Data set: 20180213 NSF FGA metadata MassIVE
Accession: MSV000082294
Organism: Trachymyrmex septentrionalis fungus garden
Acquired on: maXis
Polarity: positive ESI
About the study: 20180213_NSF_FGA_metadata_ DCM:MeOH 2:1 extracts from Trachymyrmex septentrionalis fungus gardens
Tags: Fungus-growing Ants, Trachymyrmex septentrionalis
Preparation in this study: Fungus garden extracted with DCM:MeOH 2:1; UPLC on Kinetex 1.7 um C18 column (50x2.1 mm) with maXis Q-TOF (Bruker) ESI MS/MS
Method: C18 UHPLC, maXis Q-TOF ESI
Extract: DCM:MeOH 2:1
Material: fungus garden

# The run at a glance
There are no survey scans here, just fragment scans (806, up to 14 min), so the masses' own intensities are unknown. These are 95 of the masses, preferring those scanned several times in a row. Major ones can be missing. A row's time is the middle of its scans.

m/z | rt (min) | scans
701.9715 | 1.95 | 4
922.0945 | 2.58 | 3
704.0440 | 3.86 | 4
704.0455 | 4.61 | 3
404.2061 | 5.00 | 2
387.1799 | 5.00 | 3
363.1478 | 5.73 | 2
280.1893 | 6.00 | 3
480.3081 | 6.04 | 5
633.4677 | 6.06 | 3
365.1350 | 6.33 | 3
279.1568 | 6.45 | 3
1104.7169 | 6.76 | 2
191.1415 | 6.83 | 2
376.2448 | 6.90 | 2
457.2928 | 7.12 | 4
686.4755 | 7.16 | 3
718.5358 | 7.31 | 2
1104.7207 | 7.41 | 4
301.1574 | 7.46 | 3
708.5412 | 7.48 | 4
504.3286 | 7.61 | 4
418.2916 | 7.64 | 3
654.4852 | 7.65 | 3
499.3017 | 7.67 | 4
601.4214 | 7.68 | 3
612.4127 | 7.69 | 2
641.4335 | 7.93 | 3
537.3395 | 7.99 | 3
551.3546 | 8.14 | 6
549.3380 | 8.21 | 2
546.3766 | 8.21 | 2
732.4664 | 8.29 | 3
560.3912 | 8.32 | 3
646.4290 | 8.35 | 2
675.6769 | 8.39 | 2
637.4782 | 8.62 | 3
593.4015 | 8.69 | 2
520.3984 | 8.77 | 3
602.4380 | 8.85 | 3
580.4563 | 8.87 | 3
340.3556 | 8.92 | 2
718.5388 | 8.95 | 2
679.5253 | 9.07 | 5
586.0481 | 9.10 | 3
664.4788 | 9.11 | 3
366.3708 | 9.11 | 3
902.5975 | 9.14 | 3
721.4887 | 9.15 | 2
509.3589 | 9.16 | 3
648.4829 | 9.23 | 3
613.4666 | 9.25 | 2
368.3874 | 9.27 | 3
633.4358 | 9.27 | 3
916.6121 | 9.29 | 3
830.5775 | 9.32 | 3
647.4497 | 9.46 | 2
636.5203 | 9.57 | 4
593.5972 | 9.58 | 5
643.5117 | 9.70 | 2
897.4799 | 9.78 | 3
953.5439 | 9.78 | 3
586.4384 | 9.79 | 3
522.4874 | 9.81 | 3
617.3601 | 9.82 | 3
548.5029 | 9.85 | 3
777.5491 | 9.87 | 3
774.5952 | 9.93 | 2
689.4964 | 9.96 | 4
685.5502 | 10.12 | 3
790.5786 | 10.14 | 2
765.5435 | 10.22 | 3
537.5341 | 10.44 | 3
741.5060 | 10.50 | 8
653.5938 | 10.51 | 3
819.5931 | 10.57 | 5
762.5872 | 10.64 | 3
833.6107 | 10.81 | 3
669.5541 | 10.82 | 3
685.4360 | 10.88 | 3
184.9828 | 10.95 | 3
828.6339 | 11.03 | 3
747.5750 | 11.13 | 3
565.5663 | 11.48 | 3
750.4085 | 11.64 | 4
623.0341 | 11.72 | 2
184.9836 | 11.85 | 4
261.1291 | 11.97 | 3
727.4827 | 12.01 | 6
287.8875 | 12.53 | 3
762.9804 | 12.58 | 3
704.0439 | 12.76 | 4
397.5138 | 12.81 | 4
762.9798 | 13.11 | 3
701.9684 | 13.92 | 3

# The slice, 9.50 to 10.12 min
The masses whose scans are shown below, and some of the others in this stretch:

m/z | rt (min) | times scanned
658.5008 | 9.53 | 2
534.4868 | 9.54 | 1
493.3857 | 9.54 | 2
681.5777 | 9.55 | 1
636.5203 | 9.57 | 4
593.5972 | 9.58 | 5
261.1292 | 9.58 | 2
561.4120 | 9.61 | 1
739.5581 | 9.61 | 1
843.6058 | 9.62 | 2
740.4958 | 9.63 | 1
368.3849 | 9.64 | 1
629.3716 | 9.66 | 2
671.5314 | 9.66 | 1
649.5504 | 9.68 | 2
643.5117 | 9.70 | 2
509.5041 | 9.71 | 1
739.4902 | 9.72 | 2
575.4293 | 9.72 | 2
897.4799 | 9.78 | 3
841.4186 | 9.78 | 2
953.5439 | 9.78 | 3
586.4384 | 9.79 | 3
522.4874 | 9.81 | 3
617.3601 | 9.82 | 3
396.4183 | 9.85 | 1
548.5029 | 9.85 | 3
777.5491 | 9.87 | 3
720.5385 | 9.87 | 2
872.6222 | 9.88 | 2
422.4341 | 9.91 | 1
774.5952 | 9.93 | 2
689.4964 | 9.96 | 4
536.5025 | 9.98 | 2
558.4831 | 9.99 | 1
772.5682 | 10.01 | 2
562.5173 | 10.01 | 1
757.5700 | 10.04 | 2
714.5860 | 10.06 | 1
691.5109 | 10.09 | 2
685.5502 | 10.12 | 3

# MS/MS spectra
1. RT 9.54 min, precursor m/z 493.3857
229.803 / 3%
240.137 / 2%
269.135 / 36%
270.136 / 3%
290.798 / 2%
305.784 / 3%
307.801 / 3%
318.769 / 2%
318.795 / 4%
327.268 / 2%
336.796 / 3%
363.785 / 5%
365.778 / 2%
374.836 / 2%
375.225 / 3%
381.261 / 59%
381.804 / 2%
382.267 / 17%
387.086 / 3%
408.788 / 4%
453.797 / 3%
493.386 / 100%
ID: Likely formula C28H54O5 ([M+Na]+, ion C28H54NaO5+). This scan alone may not settle the call.
Structure candidates for C28H54O5 [M+Na]+, most likely first:
  17% 2-ethylhexyl 6-[6-(2-ethylhexoxy)-6-oxohexoxy]hexanoate, CCCCC(CC)COC(=O)CCCCCOCCCCCC(=O)OCC(CC)CCCC
  83% not listed
Fragment ions:
  m/z 493.386 C28H54NaO5+ (precursor)
  m/z 381.261 C20H38NaO5+
  m/z 269.135 C12H22NaO5+

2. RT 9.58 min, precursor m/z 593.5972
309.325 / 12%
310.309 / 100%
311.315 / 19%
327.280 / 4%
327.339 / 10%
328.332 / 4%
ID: Likely CCCCCCCCCCCCCCCCCC(=O)NCCNC(=O)CCCCCCCCCCCCCCCCC or a close isomer (C38H76N2O2, [M+H]+). Class: Fatty Acyls.
Fragment ions:
  m/z 310.309 C20H40NO+
  m/z 309.325 C20H41N2+

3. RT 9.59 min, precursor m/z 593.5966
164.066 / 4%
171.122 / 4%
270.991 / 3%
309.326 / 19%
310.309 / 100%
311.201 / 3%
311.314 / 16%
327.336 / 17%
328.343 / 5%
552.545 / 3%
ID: Likely CCCCCCCCCCCCCCCCCC(=O)NCCNC(=O)CCCCCCCCCCCCCCCCC or a close isomer (C38H76N2O2, [M+H]+). Class: Fatty Acyls.
Fragment ions:
  m/z 327.336 C20H43N2O+
  m/z 310.309 C20H40NO+
  m/z 309.326 C20H41N2+

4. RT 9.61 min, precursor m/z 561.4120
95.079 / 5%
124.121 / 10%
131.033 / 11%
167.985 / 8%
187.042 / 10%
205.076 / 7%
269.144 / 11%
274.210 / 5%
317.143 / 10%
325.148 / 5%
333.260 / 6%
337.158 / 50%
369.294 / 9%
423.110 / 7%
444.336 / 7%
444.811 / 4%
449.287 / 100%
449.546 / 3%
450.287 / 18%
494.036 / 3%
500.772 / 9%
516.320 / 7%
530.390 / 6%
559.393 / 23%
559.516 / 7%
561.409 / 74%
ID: Best ion formula, uncertain: C32H58NaO6+.

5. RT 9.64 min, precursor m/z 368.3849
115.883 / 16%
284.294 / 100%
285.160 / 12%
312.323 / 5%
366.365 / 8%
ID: Formula candidates: C24H50NO+, score 0.40. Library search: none.

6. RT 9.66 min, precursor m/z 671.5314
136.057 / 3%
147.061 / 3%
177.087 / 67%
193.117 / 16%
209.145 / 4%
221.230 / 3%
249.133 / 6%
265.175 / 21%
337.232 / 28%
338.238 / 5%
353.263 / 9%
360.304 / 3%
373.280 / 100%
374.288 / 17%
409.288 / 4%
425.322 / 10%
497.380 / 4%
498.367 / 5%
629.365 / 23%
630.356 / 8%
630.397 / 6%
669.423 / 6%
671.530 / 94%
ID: Best ion formula, uncertain: C39H72N2NaO5+. This ion alone may not settle the call.
Fragment ions:
  m/z 671.530 C39H72N2NaO5+ (precursor)
  m/z 374.288 C20H40NO5+
  m/z 373.280 C21H38N2NaO2+
  m/z 353.263 C19H38NaO4+
  m/z 337.232 C18H34NaO4+
  m/z 193.117 C7H17N2O4+

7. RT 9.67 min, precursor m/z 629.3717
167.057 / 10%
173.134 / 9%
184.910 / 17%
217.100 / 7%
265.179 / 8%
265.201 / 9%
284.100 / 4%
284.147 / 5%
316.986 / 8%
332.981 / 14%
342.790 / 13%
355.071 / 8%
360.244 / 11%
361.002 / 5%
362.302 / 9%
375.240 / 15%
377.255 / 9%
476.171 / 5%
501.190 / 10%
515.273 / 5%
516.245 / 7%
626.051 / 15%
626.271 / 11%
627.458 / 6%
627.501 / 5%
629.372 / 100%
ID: Best ion formula, uncertain: C38H55NaO4P+. This ion alone may not settle the call.

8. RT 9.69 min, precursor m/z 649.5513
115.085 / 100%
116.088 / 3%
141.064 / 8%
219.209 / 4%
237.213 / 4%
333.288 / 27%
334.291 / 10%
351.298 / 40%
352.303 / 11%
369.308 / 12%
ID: Likely formula C39H72N2O5 ([M+H]+, ion C39H73N2O5+). Class: Carboxylic acids and derivatives.
Structure candidates for C39H72N2O5 [M+H]+, most likely first:
  48% CCCCCCC=CCCCCCCCCC(O)C(=O)OC(CCCCCCCCCCCCC)CC(=O)NC1CCCNC1=O
  6% CCCCCC=CCC=CCCCCCCCC(=O)OC(CCCCCCCC)CCCCCCC(=O)NC(CCCN)C(=O)O
  5% CCCCCCCCCCCCCC(CC(=O)NC1CCCN=C1O)OC(=O)CCCCCCCC=CCC(O)CCCCCC (in silico)
  41% not listed
Fragment ions:
  m/z 369.308 C21H41N2O3+
  m/z 351.298 C21H39N2O2+
  m/z 333.288 C21H37N2O+
  m/z 219.209 C16H27+
  m/z 115.085 C5H11N2O+

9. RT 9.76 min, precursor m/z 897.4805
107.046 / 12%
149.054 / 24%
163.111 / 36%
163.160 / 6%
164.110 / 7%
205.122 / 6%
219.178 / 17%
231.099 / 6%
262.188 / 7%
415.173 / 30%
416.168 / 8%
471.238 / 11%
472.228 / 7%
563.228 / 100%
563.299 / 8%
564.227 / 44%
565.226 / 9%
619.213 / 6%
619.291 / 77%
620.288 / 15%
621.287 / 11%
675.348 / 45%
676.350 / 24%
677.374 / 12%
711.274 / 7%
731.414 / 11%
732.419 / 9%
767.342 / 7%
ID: Best ion formula, uncertain: C53H69O12+.
Structure candidates for C53H68O12 [M+H]+, most likely first:
  14% CC(C)(C)c1cc(CCC(=O)OCC(COC(=O)CCc2ccc(O)cc2)(COC(=O)CCc2ccc(O)cc2)COC(=O)CCc2cc(C(C)(C)C)c(O)c(C(C)(C)C)c2)ccc1O (in silico)
  86% not listed
Fragment ions:
  m/z 767.342 C45H51O11+
  m/z 711.274 C41H43O11+
  m/z 675.348 C40H51O9+
  m/z 619.291 C36H43O9+
  m/z 619.213 C34H35O11+
  m/z 565.226 C28H37O12+
  m/z 563.299 C34H43O7+
  m/z 563.228 C32H35O9+
  m/z 471.238 C27H35O7+
  m/z 415.173 C23H27O7+
  m/z 231.099 C14H15O3+
  m/z 205.122 C13H17O2+
  m/z 163.111 C11H15O+

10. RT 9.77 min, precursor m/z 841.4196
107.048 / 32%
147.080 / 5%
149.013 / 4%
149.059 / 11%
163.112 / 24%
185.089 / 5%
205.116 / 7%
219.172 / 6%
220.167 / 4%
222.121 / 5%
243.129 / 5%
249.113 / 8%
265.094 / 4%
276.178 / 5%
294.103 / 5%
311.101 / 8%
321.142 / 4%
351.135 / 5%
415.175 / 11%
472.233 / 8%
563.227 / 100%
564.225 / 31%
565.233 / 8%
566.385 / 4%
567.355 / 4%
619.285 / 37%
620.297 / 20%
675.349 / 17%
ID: Tentatively CC(C)(C)c1cc(CCC(=O)OCC(COC(=O)CCc2ccc(O)cc2)(COC(=O)CCc2ccc(O)cc2)COC(=O)CCc2ccc(O)cc2)cc(C(C)(C)C)c1O (C49H60O12, [M+H]+). Class: Carboxylic acids and derivatives.
Structure candidates for C49H60O12 [M+H]+, most likely first:
  62% CC(C)(C)c1cc(CCC(=O)OCC(COC(=O)CCc2ccc(O)cc2)(COC(=O)CCc2ccc(O)cc2)COC(=O)CCc2ccc(O)cc2)cc(C(C)(C)C)c1O
  38% not listed
Fragment ions:
  m/z 619.285 C36H43O9+
  m/z 567.355 C31H51O9+
  m/z 563.227 C32H35O9+
  m/z 415.175 C23H27O7+
  m/z 351.135 C25H19O2+
  m/z 249.113 C14H17O4+
  m/z 219.172 C15H23O+
  m/z 163.112 C11H15O+
  m/z 149.059 C9H9O2+
  m/z 147.080 C10H11O+
  m/z 107.048 C7H7O+

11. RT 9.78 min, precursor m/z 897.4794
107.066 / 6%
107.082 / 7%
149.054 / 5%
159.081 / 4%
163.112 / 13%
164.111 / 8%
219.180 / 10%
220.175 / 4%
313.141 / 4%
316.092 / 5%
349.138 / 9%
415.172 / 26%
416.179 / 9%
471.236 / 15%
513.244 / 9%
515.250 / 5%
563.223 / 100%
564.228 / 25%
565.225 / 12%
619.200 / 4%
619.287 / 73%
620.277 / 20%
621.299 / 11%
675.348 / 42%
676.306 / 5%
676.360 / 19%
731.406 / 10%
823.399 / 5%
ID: Best ion formula, uncertain: C53H69O12+.
Structure candidates for C53H68O12 [M+H]+, most likely first:
  14% CC(C)(C)c1cc(CCC(=O)OCC(COC(=O)CCc2ccc(O)cc2)(COC(=O)CCc2ccc(O)cc2)COC(=O)CCc2cc(C(C)(C)C)c(O)c(C(C)(C)C)c2)ccc1O (in silico)
  86% not listed
Fragment ions:
  m/z 823.399 C49H59O11+
  m/z 731.406 C51H55O4+
  m/z 675.348 C40H51O9+
  m/z 619.287 C36H43O9+
  m/z 563.223 C32H35O9+
  m/z 515.250 C25H39O11+
  m/z 471.236 C27H35O7+
  m/z 313.141 C19H21O4+
  m/z 163.112 C11H15O+
  m/z 159.081 C11H11O+

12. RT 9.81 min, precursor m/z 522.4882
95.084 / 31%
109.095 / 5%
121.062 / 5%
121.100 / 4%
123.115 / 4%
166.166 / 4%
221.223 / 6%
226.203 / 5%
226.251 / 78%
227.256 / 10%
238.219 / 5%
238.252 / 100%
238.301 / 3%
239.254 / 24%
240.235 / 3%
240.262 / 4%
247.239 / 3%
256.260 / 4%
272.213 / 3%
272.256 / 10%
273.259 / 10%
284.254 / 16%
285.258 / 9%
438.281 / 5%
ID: Formula candidates: C33H64NO3+, score 0.73. The first would be C33H63NO3 as [M+H]+. Assuming C33H64NO3+: assigned product ions: 285.258 C21H33+, 273.259 C20H33+, 272.256 C16H34NO2+, 238.252 C16H32N+, 226.251 C15H32N+, 121.100 C9H13+, 95.084 C7H11+. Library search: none.

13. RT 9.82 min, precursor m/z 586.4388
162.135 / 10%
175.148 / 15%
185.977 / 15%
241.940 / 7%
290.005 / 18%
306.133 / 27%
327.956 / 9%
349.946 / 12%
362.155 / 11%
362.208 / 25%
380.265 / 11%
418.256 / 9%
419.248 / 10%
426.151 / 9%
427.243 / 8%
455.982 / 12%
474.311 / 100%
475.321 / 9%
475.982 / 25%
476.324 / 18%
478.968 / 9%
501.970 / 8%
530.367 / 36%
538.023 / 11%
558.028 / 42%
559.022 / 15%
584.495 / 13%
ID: Best ion formula, uncertain: C36H61NO3P+. This scan alone may not settle the call. Much of the strong signal is not assigned to this ion.

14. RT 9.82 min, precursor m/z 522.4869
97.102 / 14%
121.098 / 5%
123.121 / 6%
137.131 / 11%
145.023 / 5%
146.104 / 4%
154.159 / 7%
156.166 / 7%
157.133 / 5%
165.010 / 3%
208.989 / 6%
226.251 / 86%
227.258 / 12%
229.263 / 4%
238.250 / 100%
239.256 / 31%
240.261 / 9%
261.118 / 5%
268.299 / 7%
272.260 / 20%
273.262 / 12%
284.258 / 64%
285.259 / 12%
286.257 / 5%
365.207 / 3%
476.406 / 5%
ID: Fragments with one fitting formula: 154.159 C10H20N+, 97.102 C7H13+. No confident formula. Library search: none.

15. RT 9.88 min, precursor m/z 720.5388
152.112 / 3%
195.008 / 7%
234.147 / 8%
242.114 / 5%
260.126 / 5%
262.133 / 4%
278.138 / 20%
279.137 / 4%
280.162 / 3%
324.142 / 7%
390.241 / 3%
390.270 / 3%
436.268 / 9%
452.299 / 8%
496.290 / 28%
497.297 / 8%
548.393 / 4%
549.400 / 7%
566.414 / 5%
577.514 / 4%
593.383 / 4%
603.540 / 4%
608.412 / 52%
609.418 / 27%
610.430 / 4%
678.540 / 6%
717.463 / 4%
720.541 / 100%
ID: Formula candidates: C42H74NO8+, score 0.55. The first would be C42H73NO8 as [M+H]+. Assuming C42H74NO8+: fragments: 610.430 C34H60NO8+, 608.412 C34H58NO8+, 577.514 C37H69O4+, 548.393 C32H54NO6+, 496.290 C26H42NO8+, 452.299 C25H42NO6+, 436.268 C24H38NO6+, 390.241 C26H32NO2+, 324.142 C16H22NO6+, 279.137 C19H19O2+, 278.138 C15H20NO4+, 260.126 C15H18NO3+, 234.147 C14H20NO2+. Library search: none.

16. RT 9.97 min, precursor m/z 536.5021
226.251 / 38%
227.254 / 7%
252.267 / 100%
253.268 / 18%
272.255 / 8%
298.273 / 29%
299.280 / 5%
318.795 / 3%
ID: The ion is C34H66NO3+.
Structure candidates for C34H65NO3 [M+H]+, most likely first:
  28% 2-(hexadecanoylamino)octadec-4-enoic acid, CCCCCCCCCCCCCC=CCC(NC(=O)CCCCCCCCCCCCCCC)C(=O)O
  4% N-[(1E,3E)-1,2-dihydroxyoctadeca-1,3-dienyl]hexadecanamide, CCCCCCCCCCCCCCC=CC(O)=C(O)NC(=O)CCCCCCCCCCCCCCC
  3% CCCCCCCCC=CCCCCCCCC(=O)NC(CCCCCCCCCCCCCC)C(=O)O (in silico)
  65% not listed
Fragment ions:
  m/z 298.273 C18H36NO2+
  m/z 252.267 C17H34N+
  m/z 226.251 C15H32N+

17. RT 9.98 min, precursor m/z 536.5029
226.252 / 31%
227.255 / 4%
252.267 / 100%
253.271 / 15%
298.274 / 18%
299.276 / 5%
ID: The ion is C34H66NO3+.
Structure candidates for C34H65NO3 [M+H]+, most likely first:
  28% 2-(hexadecanoylamino)octadec-4-enoic acid, CCCCCCCCCCCCCC=CCC(NC(=O)CCCCCCCCCCCCCCC)C(=O)O
  4% N-[(1E,3E)-1,2-dihydroxyoctadeca-1,3-dienyl]hexadecanamide, CCCCCCCCCCCCCCC=CC(O)=C(O)NC(=O)CCCCCCCCCCCCCCC
  3% CCCCCCCCC=CCCCCCCCC(=O)NC(CCCCCCCCCCCCCC)C(=O)O (in silico)
  65% not listed
Fragment ions:
  m/z 298.274 C18H36NO2+
  m/z 252.267 C17H34N+
  m/z 226.252 C15H32N+

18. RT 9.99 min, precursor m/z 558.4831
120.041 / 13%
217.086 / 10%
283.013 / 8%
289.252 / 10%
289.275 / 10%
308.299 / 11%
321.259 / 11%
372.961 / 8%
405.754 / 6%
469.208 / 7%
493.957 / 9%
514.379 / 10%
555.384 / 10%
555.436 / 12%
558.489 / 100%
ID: The ion is C34H65NNaO3+. This ion alone may not settle the call.

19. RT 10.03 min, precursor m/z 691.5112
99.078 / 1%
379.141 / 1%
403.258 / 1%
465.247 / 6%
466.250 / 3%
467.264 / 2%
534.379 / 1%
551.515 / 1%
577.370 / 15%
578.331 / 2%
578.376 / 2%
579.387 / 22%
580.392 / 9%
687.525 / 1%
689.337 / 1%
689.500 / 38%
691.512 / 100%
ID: Best ion formula, uncertain: C39H72NaO8+. This ion alone may not settle the call.
Fragment ions:
  m/z 691.512 C39H72NaO8+ (precursor)
  m/z 579.387 C31H56NaO8+
  m/z 577.370 C31H54NaO8+
  m/z 467.264 C23H40NaO8+
  m/z 465.247 C23H38NaO8+

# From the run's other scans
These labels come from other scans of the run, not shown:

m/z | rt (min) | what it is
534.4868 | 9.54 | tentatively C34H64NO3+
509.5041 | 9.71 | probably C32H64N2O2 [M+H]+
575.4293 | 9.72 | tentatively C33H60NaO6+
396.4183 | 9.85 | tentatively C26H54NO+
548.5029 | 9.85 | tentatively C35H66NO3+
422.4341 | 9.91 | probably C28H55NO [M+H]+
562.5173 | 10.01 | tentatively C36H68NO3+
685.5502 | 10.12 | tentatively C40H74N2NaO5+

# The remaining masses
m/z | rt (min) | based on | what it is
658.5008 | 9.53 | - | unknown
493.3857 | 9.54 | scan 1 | probably C28H54O5 [M+Na]+
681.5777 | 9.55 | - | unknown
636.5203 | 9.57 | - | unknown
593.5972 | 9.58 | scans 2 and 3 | likely CCCCCCCCCCCCCCCCCC(=O)NCCNC(=O)CCCCCCCCCCCCCCCCC or an isomer, C38H76N2O2 [M+H]+, usually a lab contaminant
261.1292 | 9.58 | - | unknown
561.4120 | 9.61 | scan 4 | tentatively C32H58NaO6+
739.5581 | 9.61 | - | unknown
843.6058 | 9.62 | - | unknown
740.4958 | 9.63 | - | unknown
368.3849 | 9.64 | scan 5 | unknown
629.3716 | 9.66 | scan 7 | tentatively C38H55NaO4P+
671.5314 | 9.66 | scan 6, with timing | probably [M+Na]+ of the molecule that gives 649.5504 (C39H72N2O5)
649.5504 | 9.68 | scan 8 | probably C39H72N2O5 [M+H]+
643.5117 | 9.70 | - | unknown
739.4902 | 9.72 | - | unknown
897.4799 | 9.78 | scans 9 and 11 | tentatively C53H69O12+
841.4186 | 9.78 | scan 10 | tentatively CC(C)(C)c1cc(CCC(=O)OCC(COC(=O)CCc2ccc(O)cc2)(COC(=O)CCc2ccc(O)cc2)COC(=O)CCc2ccc(O)cc2)cc(C(C)(C)C)c1O, C49H60O12 [M+H]+, usually a lab contaminant
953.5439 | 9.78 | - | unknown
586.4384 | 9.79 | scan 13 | tentatively C36H61NO3P+ (the spectrum may be mixed)
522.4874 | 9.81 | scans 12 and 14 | unknown
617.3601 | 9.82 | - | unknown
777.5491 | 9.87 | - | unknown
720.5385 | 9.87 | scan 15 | unknown
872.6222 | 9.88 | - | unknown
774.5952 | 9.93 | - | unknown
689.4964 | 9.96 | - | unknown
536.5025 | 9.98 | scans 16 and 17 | C34H66NO3+
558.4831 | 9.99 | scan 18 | probably C34H65NNaO3+
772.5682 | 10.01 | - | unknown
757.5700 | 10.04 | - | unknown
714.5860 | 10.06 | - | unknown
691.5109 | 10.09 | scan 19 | tentatively C39H72NaO8+

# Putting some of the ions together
- At 9.68 min, 2 masses probably come from one molecule, C39H72N2O5: 649.5504 [M+H]+ and 671.5314 [M+Na]+.